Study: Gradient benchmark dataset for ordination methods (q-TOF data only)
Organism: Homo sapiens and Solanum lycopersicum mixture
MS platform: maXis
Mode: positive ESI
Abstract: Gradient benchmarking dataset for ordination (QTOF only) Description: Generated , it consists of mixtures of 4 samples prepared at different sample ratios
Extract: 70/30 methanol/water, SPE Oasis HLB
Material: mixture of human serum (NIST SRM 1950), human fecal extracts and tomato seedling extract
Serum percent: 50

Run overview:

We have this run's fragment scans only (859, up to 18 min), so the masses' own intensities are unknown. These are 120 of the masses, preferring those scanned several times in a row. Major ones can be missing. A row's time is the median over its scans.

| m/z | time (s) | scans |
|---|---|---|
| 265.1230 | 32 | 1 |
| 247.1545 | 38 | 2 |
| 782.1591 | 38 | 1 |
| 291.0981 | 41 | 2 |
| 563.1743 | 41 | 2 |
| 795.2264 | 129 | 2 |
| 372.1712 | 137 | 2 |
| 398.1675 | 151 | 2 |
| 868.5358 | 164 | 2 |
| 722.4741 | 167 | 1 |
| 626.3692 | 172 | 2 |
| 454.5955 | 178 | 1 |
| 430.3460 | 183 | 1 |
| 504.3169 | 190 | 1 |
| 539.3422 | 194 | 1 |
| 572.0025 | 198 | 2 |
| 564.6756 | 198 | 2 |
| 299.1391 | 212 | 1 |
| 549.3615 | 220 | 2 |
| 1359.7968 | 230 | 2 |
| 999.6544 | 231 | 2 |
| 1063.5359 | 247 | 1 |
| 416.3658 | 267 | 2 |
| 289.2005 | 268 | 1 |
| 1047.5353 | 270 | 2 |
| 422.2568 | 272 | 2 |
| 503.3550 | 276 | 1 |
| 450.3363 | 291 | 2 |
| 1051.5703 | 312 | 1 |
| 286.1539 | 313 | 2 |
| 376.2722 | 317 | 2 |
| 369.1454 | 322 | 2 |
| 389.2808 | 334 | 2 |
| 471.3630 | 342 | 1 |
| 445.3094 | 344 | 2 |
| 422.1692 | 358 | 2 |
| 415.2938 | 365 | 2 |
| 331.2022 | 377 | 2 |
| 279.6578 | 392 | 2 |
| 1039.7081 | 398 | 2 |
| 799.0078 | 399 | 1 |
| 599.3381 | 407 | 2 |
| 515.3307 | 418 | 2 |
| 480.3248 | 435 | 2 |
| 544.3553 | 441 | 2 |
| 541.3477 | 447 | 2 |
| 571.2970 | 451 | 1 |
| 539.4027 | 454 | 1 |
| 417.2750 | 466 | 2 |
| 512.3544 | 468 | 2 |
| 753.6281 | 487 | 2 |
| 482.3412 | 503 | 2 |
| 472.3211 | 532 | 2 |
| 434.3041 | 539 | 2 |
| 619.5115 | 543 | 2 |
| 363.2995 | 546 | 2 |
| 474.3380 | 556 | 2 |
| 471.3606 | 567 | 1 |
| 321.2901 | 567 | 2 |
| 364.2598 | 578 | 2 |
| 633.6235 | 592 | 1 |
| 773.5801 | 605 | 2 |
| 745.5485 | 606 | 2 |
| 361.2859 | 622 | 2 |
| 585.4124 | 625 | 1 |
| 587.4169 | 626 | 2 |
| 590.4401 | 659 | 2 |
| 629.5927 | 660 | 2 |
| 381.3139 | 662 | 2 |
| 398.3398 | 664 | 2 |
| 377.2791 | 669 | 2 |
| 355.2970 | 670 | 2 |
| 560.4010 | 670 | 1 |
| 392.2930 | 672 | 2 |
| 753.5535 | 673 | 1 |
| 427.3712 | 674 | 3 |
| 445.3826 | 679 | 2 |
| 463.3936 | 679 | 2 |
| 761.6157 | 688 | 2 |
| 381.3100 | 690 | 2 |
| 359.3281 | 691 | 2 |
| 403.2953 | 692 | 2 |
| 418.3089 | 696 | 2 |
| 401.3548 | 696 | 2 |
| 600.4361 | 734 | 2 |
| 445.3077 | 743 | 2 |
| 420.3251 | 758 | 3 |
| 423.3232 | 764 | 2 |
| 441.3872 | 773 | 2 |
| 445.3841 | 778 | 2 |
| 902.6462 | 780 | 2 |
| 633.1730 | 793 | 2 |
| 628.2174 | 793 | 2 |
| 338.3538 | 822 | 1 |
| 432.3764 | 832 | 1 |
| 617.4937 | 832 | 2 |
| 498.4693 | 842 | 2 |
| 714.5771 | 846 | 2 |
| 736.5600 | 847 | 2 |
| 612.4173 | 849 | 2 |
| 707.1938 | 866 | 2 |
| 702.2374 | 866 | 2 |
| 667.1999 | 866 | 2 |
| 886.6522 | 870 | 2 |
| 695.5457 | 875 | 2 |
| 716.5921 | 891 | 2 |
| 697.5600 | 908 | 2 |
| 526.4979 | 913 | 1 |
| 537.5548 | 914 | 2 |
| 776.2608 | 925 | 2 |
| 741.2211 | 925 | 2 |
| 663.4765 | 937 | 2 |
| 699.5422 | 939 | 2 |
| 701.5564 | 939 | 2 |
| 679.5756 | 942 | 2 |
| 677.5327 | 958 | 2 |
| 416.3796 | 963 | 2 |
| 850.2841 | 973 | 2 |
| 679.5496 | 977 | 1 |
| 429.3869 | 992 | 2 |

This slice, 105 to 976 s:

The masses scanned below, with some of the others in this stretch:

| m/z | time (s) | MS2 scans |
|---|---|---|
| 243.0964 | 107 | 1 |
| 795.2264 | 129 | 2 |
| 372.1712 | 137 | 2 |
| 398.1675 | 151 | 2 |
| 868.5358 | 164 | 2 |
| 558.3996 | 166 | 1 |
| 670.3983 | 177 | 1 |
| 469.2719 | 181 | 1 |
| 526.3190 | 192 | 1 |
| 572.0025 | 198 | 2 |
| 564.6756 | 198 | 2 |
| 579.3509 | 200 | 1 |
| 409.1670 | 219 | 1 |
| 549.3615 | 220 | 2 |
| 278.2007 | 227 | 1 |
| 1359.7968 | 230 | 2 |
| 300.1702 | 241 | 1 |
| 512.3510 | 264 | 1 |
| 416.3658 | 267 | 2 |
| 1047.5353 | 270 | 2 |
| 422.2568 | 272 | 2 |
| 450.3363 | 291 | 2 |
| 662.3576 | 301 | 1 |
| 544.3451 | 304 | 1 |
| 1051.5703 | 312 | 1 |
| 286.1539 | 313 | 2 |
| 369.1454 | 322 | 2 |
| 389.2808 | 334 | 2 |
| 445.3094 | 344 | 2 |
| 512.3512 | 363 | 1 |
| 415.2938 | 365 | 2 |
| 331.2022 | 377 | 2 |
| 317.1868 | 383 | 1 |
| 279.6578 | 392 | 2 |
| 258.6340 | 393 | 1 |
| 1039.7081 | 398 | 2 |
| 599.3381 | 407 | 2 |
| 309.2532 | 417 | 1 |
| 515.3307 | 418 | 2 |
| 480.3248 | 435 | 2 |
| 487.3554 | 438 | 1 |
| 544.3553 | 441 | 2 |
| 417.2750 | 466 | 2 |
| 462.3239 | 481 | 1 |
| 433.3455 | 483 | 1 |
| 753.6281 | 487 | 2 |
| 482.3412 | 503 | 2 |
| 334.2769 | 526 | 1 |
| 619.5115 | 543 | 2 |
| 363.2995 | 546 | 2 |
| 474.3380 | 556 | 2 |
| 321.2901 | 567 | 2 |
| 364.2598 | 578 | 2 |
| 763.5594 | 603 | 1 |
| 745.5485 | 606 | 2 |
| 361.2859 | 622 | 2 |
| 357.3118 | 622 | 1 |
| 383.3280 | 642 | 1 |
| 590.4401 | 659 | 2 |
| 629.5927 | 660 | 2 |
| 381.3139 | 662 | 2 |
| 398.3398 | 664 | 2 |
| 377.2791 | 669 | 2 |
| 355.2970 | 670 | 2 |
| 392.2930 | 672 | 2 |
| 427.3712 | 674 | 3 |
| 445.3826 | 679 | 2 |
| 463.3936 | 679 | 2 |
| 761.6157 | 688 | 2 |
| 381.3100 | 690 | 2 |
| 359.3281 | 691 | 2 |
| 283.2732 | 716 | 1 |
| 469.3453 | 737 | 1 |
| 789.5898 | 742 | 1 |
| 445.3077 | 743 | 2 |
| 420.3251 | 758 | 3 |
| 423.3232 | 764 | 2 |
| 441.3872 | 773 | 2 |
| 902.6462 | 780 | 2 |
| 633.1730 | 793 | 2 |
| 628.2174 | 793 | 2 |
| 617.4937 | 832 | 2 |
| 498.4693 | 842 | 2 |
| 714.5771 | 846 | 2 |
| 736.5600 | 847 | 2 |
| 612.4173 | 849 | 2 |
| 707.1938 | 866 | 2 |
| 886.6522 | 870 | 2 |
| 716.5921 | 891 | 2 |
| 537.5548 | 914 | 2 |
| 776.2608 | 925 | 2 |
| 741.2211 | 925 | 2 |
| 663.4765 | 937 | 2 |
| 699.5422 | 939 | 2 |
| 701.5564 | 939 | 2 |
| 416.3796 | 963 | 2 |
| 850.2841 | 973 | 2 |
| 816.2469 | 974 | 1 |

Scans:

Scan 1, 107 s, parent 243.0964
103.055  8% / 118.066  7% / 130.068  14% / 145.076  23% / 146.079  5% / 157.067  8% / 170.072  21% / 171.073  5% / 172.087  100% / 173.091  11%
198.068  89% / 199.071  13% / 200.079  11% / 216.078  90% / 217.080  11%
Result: Likely formula C11H10N6O ([M+H]+, ion C11H11N6O+). Confidence 0.71.
Fragment ions: 172.087 = C10H10N3+; 170.072 = C10H8N3+; 145.076 = C9H9N2+; 118.066 = C8H8N+

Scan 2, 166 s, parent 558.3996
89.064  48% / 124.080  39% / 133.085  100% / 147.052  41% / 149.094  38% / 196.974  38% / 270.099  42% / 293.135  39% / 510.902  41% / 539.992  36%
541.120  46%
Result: Tentative composition C30H56NO8+.

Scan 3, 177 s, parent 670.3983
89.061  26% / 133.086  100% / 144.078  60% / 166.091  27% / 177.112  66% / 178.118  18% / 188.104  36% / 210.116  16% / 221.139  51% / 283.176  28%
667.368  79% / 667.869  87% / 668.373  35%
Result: Tentative composition C31H60NO14+. This ion alone may not settle the call. Confidence 0.55.
Fragment ions: 283.176 = C12H27O7+; 221.139 = C10H21O5+; 177.112 = C8H17O4+; 133.086 = C6H13O3+; 89.061 = C4H9O2+

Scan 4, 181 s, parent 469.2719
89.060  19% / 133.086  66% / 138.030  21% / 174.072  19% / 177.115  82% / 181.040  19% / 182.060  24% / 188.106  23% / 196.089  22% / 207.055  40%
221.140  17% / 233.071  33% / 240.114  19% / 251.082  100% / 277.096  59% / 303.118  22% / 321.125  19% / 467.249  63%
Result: Tentative composition C27H42KO4+. This ion alone may not settle the call. Confidence 0.86.
Fragment ions: 251.082 = C15H16KO+; 233.071 = C15H14K+; 207.055 = C13H12K+; 181.040 = C11H10K+

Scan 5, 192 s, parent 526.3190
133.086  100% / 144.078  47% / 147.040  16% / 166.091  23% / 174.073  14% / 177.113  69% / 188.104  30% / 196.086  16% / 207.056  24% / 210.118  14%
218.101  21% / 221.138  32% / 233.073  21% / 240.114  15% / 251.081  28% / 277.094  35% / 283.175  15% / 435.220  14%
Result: Likely formula C29H45NO6 ([M+Na]+, ion C29H45NNaO6+). This ion alone may not settle the call. Confidence 0.78.
Fragment ions: 188.104 = C10H15NNaO+; 174.073 = C5H13NNaO4+; 144.078 = C8H11NNa+

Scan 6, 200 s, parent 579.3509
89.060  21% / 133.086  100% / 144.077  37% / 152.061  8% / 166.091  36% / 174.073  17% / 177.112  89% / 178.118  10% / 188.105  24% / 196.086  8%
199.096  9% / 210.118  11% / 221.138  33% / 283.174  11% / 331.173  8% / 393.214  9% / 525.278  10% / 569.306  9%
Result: Tentative composition C33H47N4O5+. This scan alone may not settle the call. Confidence 0.52.
Fragment ions: 331.173 = C17H23N4O3+; 283.174 = C13H23N4O3+; 196.086 = C12H10N3+; 144.077 = C5H10N3O2+

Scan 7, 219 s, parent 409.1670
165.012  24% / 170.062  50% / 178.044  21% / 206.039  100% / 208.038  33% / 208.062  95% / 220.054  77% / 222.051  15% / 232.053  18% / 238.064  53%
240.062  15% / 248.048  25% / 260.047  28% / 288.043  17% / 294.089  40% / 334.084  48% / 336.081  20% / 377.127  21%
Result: Reads as metal adduct ion. Confidence 0.66.

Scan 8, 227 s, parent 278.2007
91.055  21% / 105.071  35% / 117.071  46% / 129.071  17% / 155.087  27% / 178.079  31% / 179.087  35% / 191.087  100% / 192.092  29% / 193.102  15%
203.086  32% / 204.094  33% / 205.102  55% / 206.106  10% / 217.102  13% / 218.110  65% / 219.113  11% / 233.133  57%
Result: Reads as calcium adduct ion (CaC12H32NO3+). Confidence 0.51.

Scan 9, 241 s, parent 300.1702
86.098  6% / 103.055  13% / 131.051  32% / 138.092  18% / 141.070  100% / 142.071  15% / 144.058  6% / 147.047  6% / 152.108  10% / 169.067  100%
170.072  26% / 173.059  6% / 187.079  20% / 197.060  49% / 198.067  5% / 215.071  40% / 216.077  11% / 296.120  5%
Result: Tentative composition C20H23NNa+. This ion alone may not settle the call. Much of the strong signal is not assigned to this ion.

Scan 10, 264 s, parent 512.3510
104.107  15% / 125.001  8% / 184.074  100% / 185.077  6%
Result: Tentative composition C25H55NO5PS+.

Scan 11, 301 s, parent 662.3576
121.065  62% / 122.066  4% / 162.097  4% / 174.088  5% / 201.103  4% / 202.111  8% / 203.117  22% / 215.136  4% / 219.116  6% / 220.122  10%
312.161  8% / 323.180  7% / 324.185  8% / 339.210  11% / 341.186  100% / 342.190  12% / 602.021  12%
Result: Tentative composition C41H48N3O5+. Confidence 0.80.
Fragment ions: 323.180 = C25H23+; 312.161 = C19H22NO3+; 219.116 = C17H15+; 203.117 = C12H15N2O+; 201.103 = C12H13N2O+; 174.088 = C6H12N3O3+; 121.065 = C8H9O+

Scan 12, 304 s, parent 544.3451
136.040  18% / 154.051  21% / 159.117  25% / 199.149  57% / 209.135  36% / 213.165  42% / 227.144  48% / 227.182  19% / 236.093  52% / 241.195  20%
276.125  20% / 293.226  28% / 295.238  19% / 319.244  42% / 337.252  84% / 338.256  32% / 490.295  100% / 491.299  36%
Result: Tentative composition C28H51NO7P+. This scan alone may not settle the call. Confidence 0.53.
Fragment ions: 490.295 = C24H45NO7P+; 337.252 = C17H38O4P+; 295.238 = C15H36O3P+; 276.125 = C15H18NO4+; 241.195 = C18H25+; 236.093 = C12H14NO4+; 227.182 = C17H23+; 227.144 = C16H19O+; 213.165 = C16H21+; 209.135 = C16H17+; 199.149 = C15H19+; 159.117 = C12H15+; 154.051 = C7H8NO3+; 136.040 = C7H6NO2+

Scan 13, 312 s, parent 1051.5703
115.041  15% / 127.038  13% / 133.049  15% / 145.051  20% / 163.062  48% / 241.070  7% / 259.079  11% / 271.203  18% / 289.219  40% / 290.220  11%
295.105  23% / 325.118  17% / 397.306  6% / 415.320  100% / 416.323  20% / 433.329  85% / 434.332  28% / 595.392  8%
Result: Tentatively the lipid LPE 22:6 (C27H44NO7P, [2M+H]+). This ion alone may not settle the call. Confidence 0.56.
Fragment ions: 241.070 = C11H13O6+; 133.049 = C5H9O4+; 127.038 = C6H7O3+

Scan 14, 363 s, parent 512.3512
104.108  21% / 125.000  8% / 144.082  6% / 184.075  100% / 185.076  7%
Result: Tentative composition C25H55NO5PS+.

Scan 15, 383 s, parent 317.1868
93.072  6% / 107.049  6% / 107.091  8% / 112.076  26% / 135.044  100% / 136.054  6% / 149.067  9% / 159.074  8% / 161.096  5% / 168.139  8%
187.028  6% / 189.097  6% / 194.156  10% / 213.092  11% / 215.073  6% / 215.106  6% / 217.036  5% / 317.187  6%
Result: Likely formula C18H24N2O3 ([M+H]+, ion C18H25N2O3+). Confidence 0.92.
Fragment ions: 317.187 = C18H25N2O3+ precursor; 215.106 = C14H15O2+; 213.092 = C14H13O2+; 194.156 = C12H20NO+; 168.139 = C10H18NO+; 161.096 = C11H13O+; 135.044 = C8H7O2+; 112.076 = C6H10NO+; 107.049 = C7H7O+

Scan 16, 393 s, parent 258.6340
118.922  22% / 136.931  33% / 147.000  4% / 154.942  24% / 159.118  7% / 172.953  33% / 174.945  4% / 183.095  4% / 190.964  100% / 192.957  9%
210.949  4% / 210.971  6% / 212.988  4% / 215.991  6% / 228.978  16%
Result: Reads as inorganic or metal-containing ion. Confidence 0.80.

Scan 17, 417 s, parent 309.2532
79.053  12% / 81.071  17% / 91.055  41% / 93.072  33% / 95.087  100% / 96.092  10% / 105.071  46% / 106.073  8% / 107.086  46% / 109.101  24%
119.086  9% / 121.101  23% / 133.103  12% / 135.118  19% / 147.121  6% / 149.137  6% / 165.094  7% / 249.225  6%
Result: Tentative composition C21H34Na+. This ion alone may not settle the call. Confidence 0.56.
Fragment ions: 135.118 = C10H15+; 133.103 = C10H13+; 119.086 = C9H11+; 109.101 = C8H13+; 107.086 = C8H11+; 105.071 = C8H9+; 95.087 = C7H11+; 91.055 = C7H7+; 81.071 = C6H9+

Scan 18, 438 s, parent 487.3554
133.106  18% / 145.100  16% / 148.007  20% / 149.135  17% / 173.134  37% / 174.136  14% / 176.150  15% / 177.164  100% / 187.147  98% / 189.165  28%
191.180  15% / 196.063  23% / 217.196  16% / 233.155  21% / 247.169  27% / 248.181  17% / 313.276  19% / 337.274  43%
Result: Tentative composition C29H47N2O4+. This ion alone may not settle the call. Confidence 0.56.
Fragment ions: 337.274 = C21H37O3+; 247.169 = C16H23O2+; 233.155 = C15H21O2+; 217.196 = C16H25+; 191.180 = C14H23+; 189.165 = C14H21+; 187.147 = C14H19+; 177.164 = C13H21+; 173.134 = C13H17+; 145.100 = C11H13+

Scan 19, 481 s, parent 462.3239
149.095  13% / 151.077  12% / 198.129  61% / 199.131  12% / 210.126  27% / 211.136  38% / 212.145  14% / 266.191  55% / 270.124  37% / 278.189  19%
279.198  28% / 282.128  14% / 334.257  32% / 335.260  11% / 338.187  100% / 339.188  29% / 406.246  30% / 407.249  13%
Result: Tentative composition C27H44NO5+. This scan alone may not settle the call. Much of the strong signal is not assigned to this ion.

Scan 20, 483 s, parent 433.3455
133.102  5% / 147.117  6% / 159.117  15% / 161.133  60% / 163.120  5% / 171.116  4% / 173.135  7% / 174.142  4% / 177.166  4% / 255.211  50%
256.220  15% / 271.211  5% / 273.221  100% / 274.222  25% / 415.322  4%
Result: Tentative composition C29H46NaO+. This ion alone may not settle the call. Confidence 0.67.
Fragment ions: 177.166 = C13H21+; 161.133 = C12H17+; 159.117 = C12H15+; 147.117 = C11H15+; 133.102 = C10H13+

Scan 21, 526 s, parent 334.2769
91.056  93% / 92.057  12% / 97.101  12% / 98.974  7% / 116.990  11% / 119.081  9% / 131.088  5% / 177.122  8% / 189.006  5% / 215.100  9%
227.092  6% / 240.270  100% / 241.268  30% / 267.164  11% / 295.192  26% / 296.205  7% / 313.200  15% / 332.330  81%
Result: Tentative composition C21H36NO2+.

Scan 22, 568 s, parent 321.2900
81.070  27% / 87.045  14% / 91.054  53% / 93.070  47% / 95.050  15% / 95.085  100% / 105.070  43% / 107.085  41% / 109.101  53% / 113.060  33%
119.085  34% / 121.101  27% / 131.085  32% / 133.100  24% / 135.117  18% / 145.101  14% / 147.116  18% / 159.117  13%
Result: Tentative composition C20H37N2O+. The call may need more than this one scan. Confidence 0.50.
Fragment ions: 159.117 = C12H15+; 147.116 = C11H15+; 145.101 = C11H13+; 135.117 = C10H15+; 133.100 = C10H13+; 131.085 = C10H11+; 121.101 = C9H13+; 119.085 = C9H11+; 109.101 = C8H13+; 107.085 = C8H11+; 105.070 = C8H9+; 95.085 = C7H11+; 95.050 = C6H7O+; 93.070 = C7H9+; 91.054 = C7H7+; 81.070 = C6H9+

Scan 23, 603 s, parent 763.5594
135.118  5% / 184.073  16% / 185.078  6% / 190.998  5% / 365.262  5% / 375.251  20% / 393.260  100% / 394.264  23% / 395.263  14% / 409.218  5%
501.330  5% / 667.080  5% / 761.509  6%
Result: Tentative composition C40H80N2O9P+.

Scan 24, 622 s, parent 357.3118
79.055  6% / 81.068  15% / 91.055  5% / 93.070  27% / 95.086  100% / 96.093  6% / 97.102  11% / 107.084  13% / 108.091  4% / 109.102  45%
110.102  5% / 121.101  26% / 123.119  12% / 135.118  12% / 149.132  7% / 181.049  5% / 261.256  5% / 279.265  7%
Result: Tentative composition C20H41N2O3+. The call may need more than this one scan. Confidence 0.61.
Fragment ions: 279.265 = C19H35O+; 149.132 = C11H17+; 135.118 = C10H15+; 121.101 = C9H13+; 109.102 = C8H13+; 107.084 = C8H11+; 97.102 = C7H13+; 95.086 = C7H11+; 93.070 = C7H9+; 91.055 = C7H7+; 81.068 = C6H9+; 79.055 = C6H7+
Candidates for C20H40N2O3 [M+H]+, with the chance of each: carboxymethyl-dimethyl-[3-(tridecanoylamino)propyl]azanium, CCCCCCCCCCCCC(=O)NCCC[N+](C)(C)CC(=O)[O-] (18%); 2,5-diaminopentanoic acid pentadecanoic acid, CCCCCCCCCCCCCCC(=O)NC(CCCN)C(=O)O (12%); other (70%)

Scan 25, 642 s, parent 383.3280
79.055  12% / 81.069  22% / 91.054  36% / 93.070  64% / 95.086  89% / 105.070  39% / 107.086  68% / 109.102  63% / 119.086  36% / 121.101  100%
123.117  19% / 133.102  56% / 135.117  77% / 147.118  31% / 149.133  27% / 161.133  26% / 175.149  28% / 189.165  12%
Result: The ion is C27H43O+. Confidence 0.91. Likely class: Steroids and steroid derivatives. This scan alone may not settle the call.
Fragment ions: 189.165 = C14H21+; 175.149 = C13H19+; 161.133 = C12H17+; 149.133 = C11H17+; 147.118 = C11H15+; 135.117 = C10H15+; 133.102 = C10H13+; 123.117 = C9H15+; 121.101 = C9H13+; 119.086 = C9H11+; 109.102 = C8H13+; 107.086 = C8H11+; 105.070 = C8H9+; 95.086 = C7H11+; 93.070 = C7H9+; 91.054 = C7H7+; 81.069 = C6H9+; 79.055 = C6H7+

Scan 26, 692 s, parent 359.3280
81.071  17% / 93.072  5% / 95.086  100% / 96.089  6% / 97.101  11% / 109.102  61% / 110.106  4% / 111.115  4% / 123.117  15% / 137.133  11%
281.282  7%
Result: Tentative composition C20H43N2O3+. The call may need more than this one scan. Confidence 0.53.
Fragment ions: 281.282 = C19H37O+; 137.133 = C10H17+; 123.117 = C9H15+; 111.115 = C8H15+; 109.102 = C8H13+; 97.101 = C7H13+; 95.086 = C7H11+; 93.072 = C7H9+; 81.071 = C6H9+

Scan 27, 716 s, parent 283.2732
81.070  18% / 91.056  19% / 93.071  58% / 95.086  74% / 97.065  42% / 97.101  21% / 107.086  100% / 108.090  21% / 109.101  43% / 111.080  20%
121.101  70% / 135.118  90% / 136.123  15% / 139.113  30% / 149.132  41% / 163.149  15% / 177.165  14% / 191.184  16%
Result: Tentative composition C17H35N2O+. The call may need more than this one scan. Confidence 0.51.
Fragment ions: 149.132 = C11H17+; 139.113 = C9H15O+; 135.118 = C10H15+; 121.101 = C9H13+; 111.080 = C7H11O+; 109.101 = C8H13+; 107.086 = C8H11+; 97.101 = C7H13+; 97.065 = C6H9O+; 95.086 = C7H11+; 93.071 = C7H9+; 91.056 = C7H7+; 81.070 = C6H9+

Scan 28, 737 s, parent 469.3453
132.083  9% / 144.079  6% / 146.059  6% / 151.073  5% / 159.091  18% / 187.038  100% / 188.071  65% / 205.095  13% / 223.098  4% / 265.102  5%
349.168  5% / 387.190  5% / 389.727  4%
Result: Tentative composition C29H45N2O3+. Confidence 0.64.
Fragment ions: 205.095 = C11H13N2O2+; 188.071 = C11H10NO2+; 187.038 = C11H7O3+; 159.091 = C10H11N2+; 146.059 = C9H8NO+; 144.079 = C10H10N+; 132.083 = C9H10N+

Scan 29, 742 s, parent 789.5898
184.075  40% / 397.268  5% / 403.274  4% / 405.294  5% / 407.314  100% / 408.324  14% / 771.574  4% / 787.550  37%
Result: Tentative composition C46H82N2O6P+.

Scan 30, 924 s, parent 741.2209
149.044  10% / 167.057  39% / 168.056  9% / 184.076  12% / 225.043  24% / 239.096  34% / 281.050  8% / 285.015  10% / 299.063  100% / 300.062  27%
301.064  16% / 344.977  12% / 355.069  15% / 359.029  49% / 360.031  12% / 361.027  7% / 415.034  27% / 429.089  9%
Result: Reads as siloxane background ion. Confidence 0.95.

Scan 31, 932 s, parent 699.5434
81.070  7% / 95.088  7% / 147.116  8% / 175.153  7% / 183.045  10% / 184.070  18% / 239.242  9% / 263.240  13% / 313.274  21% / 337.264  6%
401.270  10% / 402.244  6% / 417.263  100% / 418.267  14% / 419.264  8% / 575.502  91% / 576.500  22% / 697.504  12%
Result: Tentatively the lipid SM 34:3;O2 (C39H75N2O6P, [M+H]+).

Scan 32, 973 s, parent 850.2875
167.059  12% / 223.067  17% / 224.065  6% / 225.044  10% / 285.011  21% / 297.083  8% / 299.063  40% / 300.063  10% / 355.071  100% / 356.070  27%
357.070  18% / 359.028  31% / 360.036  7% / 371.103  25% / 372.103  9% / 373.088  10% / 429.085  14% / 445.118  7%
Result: Reads as siloxane background ion. Confidence 0.95.

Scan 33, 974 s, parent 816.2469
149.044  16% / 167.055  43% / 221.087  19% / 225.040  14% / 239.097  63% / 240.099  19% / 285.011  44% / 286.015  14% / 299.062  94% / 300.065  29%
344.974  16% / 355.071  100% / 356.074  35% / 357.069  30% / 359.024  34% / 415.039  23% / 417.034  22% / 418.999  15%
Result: Reads as siloxane background ion. Confidence 0.95.

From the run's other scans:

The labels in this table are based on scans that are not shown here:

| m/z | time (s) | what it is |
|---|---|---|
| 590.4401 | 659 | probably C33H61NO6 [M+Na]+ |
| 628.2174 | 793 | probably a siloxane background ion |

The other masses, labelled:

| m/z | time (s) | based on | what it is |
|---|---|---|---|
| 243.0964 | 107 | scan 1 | probably C11H10N6O [M+H]+ |
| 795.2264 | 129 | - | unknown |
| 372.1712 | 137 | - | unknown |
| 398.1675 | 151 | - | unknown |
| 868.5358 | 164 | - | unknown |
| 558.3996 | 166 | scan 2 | tentatively C30H56NO8+ |
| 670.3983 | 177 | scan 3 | tentatively C31H60NO14+, in a PEG-type series, so probably a contaminant |
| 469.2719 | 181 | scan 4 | tentatively C27H42KO4+, in a PEG-type series, so probably a contaminant |
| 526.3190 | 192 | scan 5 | probably C29H45NO6 [M+Na]+, in a PEG-type series, so probably a contaminant |
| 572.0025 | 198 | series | likely an ethoxylated polymer, in a series with steps of C2H4O |
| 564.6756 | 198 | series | likely an ethoxylated polymer, in a series with steps of C2H4O |
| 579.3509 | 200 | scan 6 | tentatively C33H47N4O5+ |
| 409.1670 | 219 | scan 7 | probably a metal adduct ion |
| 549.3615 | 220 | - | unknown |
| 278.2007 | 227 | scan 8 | probably a calcium adduct ion |
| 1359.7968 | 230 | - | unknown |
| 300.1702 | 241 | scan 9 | tentatively C20H23NNa+ (the spectrum may be mixed) |
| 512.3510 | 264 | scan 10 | tentatively C25H55NO5PS+ |
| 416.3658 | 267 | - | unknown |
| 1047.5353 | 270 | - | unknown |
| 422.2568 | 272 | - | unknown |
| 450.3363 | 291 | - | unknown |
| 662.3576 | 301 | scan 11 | tentatively C41H48N3O5+ |
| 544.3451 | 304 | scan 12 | tentatively C28H51NO7P+ |
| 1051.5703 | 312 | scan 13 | tentatively LPE 22:6, C27H44NO7P [2M+H]+ |
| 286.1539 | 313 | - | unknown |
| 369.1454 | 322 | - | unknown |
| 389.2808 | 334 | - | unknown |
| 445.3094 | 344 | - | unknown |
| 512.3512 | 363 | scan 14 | tentatively C25H55NO5PS+ |
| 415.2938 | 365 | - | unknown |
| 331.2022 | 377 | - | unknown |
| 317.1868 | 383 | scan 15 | probably C18H24N2O3 [M+H]+ |
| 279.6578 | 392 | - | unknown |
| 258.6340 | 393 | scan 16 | probably an inorganic or metal-containing ion |
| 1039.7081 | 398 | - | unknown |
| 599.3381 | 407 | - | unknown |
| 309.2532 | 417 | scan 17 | tentatively C21H34Na+ |
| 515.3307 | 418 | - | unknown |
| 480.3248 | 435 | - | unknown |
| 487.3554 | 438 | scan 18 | tentatively C29H47N2O4+ |
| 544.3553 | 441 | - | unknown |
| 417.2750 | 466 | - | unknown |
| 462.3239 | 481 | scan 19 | tentatively C27H44NO5+ (the spectrum may be mixed) |
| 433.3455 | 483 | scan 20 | tentatively C29H46NaO+ |
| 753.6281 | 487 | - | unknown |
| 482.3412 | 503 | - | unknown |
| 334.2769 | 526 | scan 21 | tentatively C21H36NO2+ |
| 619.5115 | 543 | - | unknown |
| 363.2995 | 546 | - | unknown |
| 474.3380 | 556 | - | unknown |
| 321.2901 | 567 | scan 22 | tentatively C20H37N2O+ |
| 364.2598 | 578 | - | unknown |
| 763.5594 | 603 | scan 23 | tentatively C40H80N2O9P+ |
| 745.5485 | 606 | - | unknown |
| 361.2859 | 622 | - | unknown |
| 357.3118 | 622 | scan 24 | tentatively C20H41N2O3+ |
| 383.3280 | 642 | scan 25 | probably C27H43O+ |
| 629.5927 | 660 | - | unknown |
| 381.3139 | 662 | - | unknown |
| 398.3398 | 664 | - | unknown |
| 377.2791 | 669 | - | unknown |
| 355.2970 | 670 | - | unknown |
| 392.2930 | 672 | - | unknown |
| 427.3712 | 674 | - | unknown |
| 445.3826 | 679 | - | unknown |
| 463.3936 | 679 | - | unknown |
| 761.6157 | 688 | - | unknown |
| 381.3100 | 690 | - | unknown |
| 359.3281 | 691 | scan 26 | tentatively C20H43N2O3+ |
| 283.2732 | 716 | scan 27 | tentatively C17H35N2O+ |
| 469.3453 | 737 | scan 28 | tentatively C29H45N2O3+ |
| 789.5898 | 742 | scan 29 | tentatively C46H82N2O6P+ |
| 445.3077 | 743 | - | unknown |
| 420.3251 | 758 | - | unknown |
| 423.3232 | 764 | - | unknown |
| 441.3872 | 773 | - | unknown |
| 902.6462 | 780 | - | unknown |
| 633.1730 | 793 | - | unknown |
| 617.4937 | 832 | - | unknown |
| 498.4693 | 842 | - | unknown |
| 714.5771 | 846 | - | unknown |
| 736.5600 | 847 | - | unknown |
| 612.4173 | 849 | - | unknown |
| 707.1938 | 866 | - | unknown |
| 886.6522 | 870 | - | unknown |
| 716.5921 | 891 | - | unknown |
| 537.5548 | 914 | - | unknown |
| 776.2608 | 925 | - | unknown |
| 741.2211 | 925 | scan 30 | probably a siloxane background ion |
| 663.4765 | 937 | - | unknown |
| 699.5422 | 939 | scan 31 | tentatively SM 34:3;O2, C39H75N2O6P [M+H]+ |
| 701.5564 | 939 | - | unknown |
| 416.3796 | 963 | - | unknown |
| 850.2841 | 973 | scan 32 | probably a siloxane background ion |
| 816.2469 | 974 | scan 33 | probably a siloxane background ion |